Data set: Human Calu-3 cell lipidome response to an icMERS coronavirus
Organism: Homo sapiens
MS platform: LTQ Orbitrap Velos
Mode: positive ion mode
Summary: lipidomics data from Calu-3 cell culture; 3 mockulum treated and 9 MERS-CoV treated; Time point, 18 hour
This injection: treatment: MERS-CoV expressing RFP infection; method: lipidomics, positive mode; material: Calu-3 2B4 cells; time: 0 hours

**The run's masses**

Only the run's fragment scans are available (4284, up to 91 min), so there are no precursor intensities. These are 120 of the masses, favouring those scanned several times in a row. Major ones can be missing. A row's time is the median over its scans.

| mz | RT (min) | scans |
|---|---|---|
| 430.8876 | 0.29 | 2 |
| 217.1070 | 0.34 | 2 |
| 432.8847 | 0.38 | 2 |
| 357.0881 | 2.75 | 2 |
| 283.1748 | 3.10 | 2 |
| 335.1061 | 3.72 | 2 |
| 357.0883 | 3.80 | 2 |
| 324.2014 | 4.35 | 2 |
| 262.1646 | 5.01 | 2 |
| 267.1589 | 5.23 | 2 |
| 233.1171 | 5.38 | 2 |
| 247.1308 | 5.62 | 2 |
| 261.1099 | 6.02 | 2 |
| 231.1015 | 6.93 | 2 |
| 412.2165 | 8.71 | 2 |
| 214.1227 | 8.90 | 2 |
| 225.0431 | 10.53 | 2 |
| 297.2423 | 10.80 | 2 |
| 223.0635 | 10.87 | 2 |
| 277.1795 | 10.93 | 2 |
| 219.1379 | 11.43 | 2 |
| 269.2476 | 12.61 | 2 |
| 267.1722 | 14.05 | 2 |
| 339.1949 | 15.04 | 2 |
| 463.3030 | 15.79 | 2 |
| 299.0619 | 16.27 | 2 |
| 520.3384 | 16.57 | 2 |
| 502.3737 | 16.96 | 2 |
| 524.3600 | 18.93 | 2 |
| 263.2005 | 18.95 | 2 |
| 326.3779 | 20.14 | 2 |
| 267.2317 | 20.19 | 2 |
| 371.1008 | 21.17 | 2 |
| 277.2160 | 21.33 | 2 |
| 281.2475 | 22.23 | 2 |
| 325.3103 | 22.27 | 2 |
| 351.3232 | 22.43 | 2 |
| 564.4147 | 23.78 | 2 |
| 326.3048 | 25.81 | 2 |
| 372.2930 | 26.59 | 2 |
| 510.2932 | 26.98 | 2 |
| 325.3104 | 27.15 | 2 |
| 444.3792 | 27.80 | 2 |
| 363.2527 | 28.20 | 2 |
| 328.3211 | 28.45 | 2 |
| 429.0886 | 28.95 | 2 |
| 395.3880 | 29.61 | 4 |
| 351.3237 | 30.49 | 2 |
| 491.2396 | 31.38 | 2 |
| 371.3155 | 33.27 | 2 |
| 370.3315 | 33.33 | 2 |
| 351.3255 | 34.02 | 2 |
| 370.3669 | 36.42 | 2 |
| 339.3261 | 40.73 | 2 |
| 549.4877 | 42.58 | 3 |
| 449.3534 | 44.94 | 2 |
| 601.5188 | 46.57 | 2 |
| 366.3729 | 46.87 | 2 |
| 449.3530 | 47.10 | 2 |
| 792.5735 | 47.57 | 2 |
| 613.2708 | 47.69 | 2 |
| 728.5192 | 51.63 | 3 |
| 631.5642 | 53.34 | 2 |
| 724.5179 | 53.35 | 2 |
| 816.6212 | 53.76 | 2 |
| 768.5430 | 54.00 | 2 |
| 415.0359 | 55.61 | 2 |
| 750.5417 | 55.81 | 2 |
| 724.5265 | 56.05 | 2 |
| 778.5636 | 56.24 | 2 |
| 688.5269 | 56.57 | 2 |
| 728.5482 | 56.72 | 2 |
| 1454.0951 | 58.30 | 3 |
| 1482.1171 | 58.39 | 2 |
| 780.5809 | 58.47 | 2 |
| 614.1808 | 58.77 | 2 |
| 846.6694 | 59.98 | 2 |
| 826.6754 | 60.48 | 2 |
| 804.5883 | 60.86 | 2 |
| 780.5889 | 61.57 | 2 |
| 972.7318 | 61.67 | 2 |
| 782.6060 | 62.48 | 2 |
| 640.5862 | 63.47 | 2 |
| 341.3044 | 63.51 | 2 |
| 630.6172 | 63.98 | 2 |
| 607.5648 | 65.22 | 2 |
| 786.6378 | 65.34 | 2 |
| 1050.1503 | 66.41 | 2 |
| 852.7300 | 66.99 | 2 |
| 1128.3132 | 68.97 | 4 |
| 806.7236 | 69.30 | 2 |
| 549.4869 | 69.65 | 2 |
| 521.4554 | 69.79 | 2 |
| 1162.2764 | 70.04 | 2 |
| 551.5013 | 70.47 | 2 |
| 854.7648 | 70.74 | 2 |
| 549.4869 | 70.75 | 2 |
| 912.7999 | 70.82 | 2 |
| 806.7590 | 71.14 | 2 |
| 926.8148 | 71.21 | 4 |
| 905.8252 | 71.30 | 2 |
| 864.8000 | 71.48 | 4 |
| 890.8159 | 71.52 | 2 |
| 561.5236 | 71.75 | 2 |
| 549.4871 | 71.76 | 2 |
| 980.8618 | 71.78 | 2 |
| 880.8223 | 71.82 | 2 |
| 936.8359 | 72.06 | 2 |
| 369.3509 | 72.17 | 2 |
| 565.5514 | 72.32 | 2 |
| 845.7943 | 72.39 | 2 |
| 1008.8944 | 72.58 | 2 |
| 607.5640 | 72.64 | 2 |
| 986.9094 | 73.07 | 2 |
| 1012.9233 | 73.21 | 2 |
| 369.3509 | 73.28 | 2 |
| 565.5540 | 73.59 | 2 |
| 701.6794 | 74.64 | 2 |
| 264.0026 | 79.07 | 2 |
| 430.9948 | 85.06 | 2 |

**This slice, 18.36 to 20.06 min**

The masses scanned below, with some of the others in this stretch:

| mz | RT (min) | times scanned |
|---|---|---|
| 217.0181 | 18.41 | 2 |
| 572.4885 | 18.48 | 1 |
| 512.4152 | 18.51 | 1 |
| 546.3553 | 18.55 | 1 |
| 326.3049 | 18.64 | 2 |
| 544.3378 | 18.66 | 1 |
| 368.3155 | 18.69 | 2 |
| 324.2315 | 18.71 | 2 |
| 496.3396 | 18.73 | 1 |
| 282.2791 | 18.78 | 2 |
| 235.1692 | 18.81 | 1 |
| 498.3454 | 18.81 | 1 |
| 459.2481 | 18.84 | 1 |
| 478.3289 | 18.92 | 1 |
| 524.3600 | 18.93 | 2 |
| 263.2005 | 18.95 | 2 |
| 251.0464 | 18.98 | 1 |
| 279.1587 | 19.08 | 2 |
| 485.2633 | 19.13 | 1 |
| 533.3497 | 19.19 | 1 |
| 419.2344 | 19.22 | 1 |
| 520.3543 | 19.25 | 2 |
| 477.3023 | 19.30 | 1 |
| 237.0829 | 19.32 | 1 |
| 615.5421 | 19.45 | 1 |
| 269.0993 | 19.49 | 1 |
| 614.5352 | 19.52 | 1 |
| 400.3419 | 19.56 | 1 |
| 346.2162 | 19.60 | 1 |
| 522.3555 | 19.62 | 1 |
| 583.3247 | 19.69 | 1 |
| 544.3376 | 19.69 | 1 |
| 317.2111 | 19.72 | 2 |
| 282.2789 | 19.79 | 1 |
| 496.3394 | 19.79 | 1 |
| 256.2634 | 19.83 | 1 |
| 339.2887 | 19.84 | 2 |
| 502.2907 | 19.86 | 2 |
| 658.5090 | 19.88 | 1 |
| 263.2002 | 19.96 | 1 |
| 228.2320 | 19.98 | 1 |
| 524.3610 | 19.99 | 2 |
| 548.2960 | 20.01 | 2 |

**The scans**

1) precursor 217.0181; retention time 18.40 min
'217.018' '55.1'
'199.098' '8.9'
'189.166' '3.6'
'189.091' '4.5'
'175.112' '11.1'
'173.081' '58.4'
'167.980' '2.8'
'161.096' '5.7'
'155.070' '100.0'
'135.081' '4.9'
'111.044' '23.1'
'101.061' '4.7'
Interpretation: Small ions: 111.044 C6H7O2+.

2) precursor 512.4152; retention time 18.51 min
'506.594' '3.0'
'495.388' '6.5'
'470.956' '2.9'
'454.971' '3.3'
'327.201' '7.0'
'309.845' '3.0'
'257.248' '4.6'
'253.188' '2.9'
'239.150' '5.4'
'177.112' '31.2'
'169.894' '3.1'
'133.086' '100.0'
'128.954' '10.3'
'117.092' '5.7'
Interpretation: Likely formula C26H54O8 ([M+NH4]+, ion C26H58NO8+). Estimated probability 0.91.
Possible structures for C26H54O8 [M+NH4]+ (probability): Dodecylheptaglycol, CCCCCCCCCCCCOCCOCCOCCOCCOCCOCCOCCO: 0.31; CCCCCCCCCCC(C)OCCOCCOCCOCCOCCOCCOCCO (in silico): 0.04; CCCCCCCC(CCCC)OCCOCCOCCOCCOCCOCCOCCO: 0.04; other: 0.61
Peak formulas, by exact mass: 117.092 C6H13O2+; 133.086 C6H13O3+; 177.112 C8H17O4+; 239.150 C10H23O6+; 257.248 C16H33O2+; 327.201 C14H31O8+; 495.388 C26H55O8+ loss of NH3

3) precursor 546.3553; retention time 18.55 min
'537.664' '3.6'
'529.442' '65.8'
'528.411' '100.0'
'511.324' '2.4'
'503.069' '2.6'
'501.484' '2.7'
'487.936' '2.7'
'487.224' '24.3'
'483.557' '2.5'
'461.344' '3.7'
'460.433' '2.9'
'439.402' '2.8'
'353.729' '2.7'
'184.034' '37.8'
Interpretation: Ion formula C28H53NO7P+; adduct and structure open. A better scan would help confirm this. Much of the strong signal is not assigned to this ion.

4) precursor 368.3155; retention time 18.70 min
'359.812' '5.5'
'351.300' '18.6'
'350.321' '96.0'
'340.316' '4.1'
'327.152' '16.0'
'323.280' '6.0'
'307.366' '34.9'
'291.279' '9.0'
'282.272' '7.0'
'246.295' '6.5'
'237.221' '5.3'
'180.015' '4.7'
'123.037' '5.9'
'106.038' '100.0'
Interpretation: Ion formula C22H42NO3+; adduct and structure open. A better scan would help confirm this. Much of the strong signal is not assigned to this ion.

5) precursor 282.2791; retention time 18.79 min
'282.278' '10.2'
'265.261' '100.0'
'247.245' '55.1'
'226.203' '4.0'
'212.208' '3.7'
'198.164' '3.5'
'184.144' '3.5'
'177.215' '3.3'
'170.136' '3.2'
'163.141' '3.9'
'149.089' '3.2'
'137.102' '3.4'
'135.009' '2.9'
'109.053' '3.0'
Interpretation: Tentative composition C18H36NO+. Much of the strong signal is not assigned to this ion.

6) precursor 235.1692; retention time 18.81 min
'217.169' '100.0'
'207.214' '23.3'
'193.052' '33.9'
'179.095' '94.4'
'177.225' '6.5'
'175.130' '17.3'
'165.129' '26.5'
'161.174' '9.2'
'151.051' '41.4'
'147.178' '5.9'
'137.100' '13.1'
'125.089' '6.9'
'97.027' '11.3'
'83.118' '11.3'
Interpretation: Ion formula C15H23O2+; adduct and structure open. A better scan would help confirm this. Much of the strong signal is not assigned to this ion.

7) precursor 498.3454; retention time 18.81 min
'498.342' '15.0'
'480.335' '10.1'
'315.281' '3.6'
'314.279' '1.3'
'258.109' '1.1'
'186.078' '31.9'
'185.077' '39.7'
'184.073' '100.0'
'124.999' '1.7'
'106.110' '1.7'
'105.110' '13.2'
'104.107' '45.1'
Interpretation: Tentative composition C24H51NO7P+. Estimated probability 0.87. Class: Glycerophospholipids. The selected precursor is its M+2 isotope peak.

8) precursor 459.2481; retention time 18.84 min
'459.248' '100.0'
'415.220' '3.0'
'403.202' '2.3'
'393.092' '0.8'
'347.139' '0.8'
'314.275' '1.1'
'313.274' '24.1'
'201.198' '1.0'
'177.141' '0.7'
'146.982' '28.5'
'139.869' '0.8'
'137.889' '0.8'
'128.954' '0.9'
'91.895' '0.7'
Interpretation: [M+Na]+ of C21H41O7P; a weak lead is C=COP(=O)(O)OCC(O)COC(=O)CCCCCCCCCCCCCCC or something close to it. Estimated probability 0.50. Class: Glycerophospholipids.
Possible structures for C21H41O7P [M+Na]+ (probability): C=COP(=O)(O)OCC(O)COC(=O)CCCCCCCCCCCCCCC: 0.25; CCCCCCCCCCCCCCCC(=O)OCC(O)COP1(=O)OCCO1 (in silico): 0.10; other: 0.65
Peak formulas, by exact mass: 146.982 C2H5NaO4P+; 313.274 C19H37O3+; 459.248 C21H41NaO7P+ (precursor)

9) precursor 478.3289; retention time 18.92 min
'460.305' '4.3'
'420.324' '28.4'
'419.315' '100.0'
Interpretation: Tentative composition C24H49NO6P+. Estimated probability 0.51.
Peak formulas, by exact mass: 420.324 C22H47NO4P+ loss of C2H2O2

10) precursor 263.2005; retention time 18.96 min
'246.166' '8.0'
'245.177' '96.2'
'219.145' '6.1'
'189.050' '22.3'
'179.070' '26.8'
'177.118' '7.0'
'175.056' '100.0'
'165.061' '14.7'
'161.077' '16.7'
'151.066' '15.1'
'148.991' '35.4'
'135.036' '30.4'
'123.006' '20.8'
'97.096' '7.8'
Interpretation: Ion formula C17H27O2+; adduct and structure open. A better scan would help confirm this. Much of the strong signal is not assigned to this ion.

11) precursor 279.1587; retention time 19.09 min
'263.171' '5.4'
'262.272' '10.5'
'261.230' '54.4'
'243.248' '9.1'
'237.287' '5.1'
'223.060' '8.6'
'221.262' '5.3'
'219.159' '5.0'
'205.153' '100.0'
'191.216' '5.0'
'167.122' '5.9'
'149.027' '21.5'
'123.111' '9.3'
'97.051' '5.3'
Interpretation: Tentative composition C16H23O4+. Much of the strong signal is not assigned to this ion.

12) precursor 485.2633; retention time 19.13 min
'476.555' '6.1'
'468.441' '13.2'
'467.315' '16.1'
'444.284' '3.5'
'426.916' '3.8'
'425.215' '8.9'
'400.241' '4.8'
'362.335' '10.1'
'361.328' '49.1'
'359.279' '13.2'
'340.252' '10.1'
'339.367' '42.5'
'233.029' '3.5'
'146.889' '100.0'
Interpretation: Ion formula C23H43NaO7P+; adduct and structure open. A better scan would help confirm this. Much of the strong signal is not assigned to this ion.

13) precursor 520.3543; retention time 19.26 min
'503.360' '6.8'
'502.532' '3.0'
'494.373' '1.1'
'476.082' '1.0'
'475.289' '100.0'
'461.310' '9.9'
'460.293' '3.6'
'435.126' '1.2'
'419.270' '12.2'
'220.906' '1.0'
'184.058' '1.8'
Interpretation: Tentative composition C30H51NO4P+. A better scan would help confirm this.

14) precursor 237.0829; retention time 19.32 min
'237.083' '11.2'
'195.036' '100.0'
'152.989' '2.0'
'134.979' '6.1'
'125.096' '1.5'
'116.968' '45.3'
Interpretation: Likely inorganic or metal-containing ion. Estimated probability 0.93.

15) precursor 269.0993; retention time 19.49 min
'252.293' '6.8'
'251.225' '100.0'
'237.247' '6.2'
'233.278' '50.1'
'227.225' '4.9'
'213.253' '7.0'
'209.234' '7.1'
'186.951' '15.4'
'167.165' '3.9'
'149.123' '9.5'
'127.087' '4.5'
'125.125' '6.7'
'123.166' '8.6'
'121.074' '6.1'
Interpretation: Tentative composition C17H17OS+. A better scan would help confirm this. Much of the strong signal is not assigned to this ion.

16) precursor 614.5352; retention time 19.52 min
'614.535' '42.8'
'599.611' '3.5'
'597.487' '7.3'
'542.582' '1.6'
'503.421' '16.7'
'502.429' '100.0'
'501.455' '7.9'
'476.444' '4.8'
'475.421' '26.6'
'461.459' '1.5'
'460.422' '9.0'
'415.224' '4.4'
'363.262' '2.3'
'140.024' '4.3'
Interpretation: Tentative composition C36H72NO6+. A better scan would help confirm this. Much of the strong signal is not assigned to this ion.

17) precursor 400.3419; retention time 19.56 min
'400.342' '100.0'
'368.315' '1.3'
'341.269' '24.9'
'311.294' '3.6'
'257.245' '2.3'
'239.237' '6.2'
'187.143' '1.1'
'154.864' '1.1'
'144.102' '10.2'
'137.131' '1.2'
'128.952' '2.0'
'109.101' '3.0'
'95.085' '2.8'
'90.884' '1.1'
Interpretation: Ion formula C23H46NO4+; adduct and structure open. Estimated probability 1.00.
Peak formulas, by exact mass: 95.085 C7H11+; 109.101 C8H13+; 144.102 C7H14NO2+; 239.237 C16H31O+; 311.294 C20H39O2+ loss of C3H7NO2; 341.269 C20H37O4+ loss of C3H9N; 368.315 C22H42NO3+ loss of CH4O; 400.342 C23H46NO4+ (precursor)

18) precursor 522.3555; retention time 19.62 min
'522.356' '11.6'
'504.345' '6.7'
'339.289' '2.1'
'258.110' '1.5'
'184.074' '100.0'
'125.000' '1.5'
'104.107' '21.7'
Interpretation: LPC 18:1, C26H52NO7P, [M+H]+; lysophosphatidylcholine by its class-specific fragments. The chain is known only by its carbons and double bonds.
Peak formulas, by exact mass: 104.107 C5H14NO+; 184.074 C5H15NO4P+; 504.345 C26H51NO6P+ loss of H2O; 522.356 C26H53NO7P+ (precursor)

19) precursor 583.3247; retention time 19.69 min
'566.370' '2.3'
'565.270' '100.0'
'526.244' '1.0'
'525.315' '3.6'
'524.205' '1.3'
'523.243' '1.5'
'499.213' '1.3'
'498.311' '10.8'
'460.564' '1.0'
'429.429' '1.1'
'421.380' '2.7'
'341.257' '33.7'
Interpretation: Tentative composition C32H48NaO8+. A better scan would help confirm this. Much of the strong signal is not assigned to this ion.

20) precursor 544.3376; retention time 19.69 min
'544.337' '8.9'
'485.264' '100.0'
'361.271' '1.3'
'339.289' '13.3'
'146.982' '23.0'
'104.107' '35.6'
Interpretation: Elutes with scan 18, and the two masses fit one molecule, C26H52NO7P, as [M+H]+ there and [M+Na]+ here. That would make the ion C26H52NNaO7P+.
Peak formulas, by exact mass: 104.107 C5H14NO+; 146.982 C2H5NaO4P+; 339.289 C21H39O3+; 485.264 C23H43NaO7P+ loss of C3H9N; 544.337 C26H52NNaO7P+ (precursor)

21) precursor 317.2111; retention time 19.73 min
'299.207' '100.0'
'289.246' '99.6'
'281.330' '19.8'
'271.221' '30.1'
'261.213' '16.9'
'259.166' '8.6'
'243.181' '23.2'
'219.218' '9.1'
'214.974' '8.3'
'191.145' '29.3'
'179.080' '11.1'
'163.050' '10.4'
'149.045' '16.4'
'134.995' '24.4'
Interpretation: Tentative composition C20H29O3+.

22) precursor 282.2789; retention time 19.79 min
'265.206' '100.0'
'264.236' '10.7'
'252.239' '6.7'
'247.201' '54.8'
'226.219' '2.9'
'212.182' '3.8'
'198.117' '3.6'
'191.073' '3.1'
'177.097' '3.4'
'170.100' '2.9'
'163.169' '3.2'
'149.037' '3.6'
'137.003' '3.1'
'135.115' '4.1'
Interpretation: Tentative composition C18H36NO+. Much of the strong signal is not assigned to this ion.

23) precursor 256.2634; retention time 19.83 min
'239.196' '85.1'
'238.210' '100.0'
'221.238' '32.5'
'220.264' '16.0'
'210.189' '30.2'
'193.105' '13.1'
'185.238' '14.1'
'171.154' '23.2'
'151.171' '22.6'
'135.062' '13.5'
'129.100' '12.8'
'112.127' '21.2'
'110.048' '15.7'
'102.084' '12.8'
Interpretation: Tentative composition C16H34NO+. A better scan would help confirm this.

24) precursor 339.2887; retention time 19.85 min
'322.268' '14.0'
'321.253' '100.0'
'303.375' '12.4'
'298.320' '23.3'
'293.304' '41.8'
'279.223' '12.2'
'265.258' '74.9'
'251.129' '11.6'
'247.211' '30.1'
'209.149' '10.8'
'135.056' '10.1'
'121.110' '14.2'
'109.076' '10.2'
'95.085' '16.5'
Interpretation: Ion formula C21H39O3+; adduct and structure open. A better scan would help confirm this. Much of the strong signal is not assigned to this ion.

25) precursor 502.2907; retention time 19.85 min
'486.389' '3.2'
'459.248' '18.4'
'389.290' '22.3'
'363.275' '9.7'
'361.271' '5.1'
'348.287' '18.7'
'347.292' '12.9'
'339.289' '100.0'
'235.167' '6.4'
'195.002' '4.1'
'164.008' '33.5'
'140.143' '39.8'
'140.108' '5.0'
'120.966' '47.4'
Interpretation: Likely formula C23H46NO7P ([M+Na]+, ion C23H46NNaO7P+). Estimated probability 1.00.
Peak formulas, by exact mass: 140.108 C8H14NO+; 140.143 C9H18N+; 164.008 C2H8NNaO4P+; 195.002 C3H9NaO6P+; 235.167 C13H24NaO2+; 339.289 C21H39O3+; 347.292 C21H40NaO2+; 348.287 C20H39NNaO2+; 361.271 C21H38NaO3+; 459.248 C21H41NaO7P+ loss of C2H5N

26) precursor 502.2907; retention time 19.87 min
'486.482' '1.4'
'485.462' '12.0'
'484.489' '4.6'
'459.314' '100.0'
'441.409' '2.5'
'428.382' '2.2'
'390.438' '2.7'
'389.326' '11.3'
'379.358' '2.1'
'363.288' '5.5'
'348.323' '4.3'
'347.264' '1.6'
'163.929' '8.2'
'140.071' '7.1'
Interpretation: Ion formula C23H46NNaO7P+; adduct and structure open. A better scan would help confirm this.

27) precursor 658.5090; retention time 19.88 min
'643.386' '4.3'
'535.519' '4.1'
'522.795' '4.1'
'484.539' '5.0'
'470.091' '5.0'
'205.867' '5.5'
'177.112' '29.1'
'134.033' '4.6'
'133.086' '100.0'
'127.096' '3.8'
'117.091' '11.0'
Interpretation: Likely formula C33H68O11 ([M+NH4]+, ion C33H72NO11+). Estimated probability 0.93.
Possible structures for C33H68O11 [M+NH4]+ (probability): CC(C)CCCCCCCCCCOCCOCCOCCOCCOCCOCCOCCOCCOCCOCCO: 0.24; C13-Alcohol-10-ethoxylate, CCCCCCCCCCCCCOCCOCCOCCOCCOCCOCCOCCOCCOCCOCCO: 0.20; other: 0.56
Peak formulas, by exact mass: 117.091 C6H13O2+; 133.086 C6H13O3+; 177.112 C8H17O4+

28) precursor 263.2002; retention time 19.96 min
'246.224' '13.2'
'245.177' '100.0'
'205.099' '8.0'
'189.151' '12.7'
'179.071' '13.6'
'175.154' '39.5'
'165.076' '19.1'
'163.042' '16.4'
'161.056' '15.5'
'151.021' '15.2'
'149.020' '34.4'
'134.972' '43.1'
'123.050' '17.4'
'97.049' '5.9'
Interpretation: Ion formula C17H27O2+; adduct and structure open. A better scan would help confirm this. Much of the strong signal is not assigned to this ion.

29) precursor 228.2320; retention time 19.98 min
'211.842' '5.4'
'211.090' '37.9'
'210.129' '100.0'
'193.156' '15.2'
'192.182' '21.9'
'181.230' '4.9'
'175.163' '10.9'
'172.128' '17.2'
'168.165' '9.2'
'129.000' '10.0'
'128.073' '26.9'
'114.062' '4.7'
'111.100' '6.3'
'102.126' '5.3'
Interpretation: Tentative composition C14H30NO+. Much of the strong signal is not assigned to this ion.

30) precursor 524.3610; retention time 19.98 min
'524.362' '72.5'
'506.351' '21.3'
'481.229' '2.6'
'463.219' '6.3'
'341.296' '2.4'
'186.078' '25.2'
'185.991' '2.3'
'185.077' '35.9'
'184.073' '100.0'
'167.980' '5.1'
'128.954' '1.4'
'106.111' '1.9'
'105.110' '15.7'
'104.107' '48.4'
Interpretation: Tentative composition C26H53NO7P+. The selected precursor is its M+2 isotope peak. Estimated probability 0.80.

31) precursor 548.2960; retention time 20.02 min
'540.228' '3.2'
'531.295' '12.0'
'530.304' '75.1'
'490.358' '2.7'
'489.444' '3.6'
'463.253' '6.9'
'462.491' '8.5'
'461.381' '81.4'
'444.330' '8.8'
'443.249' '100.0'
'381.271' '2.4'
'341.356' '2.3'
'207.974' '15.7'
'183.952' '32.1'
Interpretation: Ion formula C24H48NNaO9P+; adduct and structure open. A better scan would help confirm this.

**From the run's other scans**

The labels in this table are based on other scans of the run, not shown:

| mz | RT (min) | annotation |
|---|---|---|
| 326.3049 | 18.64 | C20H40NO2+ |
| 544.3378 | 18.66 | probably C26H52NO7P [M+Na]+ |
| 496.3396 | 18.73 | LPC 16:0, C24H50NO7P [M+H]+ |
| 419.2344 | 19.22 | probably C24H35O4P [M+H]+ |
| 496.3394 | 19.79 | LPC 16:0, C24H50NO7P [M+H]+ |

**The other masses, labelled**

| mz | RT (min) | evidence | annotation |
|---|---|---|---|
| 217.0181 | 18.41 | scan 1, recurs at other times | not assigned (perhaps background, or a peak's tail) |
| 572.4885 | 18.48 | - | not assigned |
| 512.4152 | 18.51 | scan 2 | probably C26H54O8 [M+NH4]+ |
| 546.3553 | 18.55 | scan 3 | probably C28H53NO7P+ (the spectrum may be mixed) |
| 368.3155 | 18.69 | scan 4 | probably C22H42NO3+ (the spectrum may be mixed) |
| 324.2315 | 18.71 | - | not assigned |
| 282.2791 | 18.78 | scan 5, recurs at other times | tentatively C18H36NO+ (the spectrum may be mixed) (perhaps background, or a peak's tail) |
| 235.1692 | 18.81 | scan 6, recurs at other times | probably C15H23O2+ (the spectrum may be mixed) (perhaps background, or a peak's tail) |
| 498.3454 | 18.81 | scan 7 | perhaps an isotope peak of C24H51NO7P+ |
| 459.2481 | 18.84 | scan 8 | tentatively C=COP(=O)(O)OCC(O)COC(=O)CCCCCCCCCCCCCCC or an isomer, C21H41O7P [M+Na]+ |
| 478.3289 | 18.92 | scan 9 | tentatively C24H49NO6P+ |
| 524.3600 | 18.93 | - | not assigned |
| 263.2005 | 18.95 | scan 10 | probably C17H27O2+ (the spectrum may be mixed) |
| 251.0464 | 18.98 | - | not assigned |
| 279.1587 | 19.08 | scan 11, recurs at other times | tentatively C16H23O4+ (the spectrum may be mixed) (perhaps background, or a peak's tail) |
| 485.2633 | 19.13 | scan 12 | probably C23H43NaO7P+ (the spectrum may be mixed) |
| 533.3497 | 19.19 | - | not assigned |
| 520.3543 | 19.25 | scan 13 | tentatively C30H51NO4P+ |
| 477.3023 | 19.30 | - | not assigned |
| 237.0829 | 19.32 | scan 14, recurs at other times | probably an inorganic or metal-containing ion (perhaps background, or a peak's tail) |
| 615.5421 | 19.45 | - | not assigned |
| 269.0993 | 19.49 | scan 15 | tentatively C17H17OS+ (the spectrum may be mixed) |
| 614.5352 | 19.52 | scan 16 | tentatively C36H72NO6+ (the spectrum may be mixed) |
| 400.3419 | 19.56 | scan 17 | C23H46NO4+ |
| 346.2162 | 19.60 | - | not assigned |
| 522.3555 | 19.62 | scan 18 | LPC 18:1, C26H52NO7P [M+H]+ |
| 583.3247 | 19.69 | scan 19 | tentatively C32H48NaO8+ (the spectrum may be mixed) |
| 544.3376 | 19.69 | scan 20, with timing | probably [M+Na]+ of the molecule that gives 522.3555 (LPC 18:1) |
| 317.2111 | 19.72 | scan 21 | tentatively C20H29O3+ |
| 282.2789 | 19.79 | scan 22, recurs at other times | tentatively C18H36NO+ (the spectrum may be mixed) (perhaps background, or a peak's tail) |
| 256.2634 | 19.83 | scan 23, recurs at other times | tentatively C16H34NO+ (perhaps background, or a peak's tail) |
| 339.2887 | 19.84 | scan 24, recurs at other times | probably C21H39O3+ (the spectrum may be mixed) (perhaps background, or a peak's tail) |
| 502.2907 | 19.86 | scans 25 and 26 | probably C23H46NO7P [M+Na]+ |
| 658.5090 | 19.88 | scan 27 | probably C33H68O11 [M+NH4]+ |
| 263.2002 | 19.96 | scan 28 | probably C17H27O2+ (the spectrum may be mixed) |
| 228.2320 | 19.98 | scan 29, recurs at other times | tentatively C14H30NO+ (the spectrum may be mixed) (perhaps background, or a peak's tail) |
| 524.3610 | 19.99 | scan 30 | perhaps an isotope peak of C26H53NO7P+ |
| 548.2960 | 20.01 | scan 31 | probably C24H48NNaO9P+ |

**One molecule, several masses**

- At 19.62 min, 2 masses probably come from one molecule, LPC 18:1 (C26H52NO7P): 522.3555 [M+H]+ and 544.3376 [M+Na]+.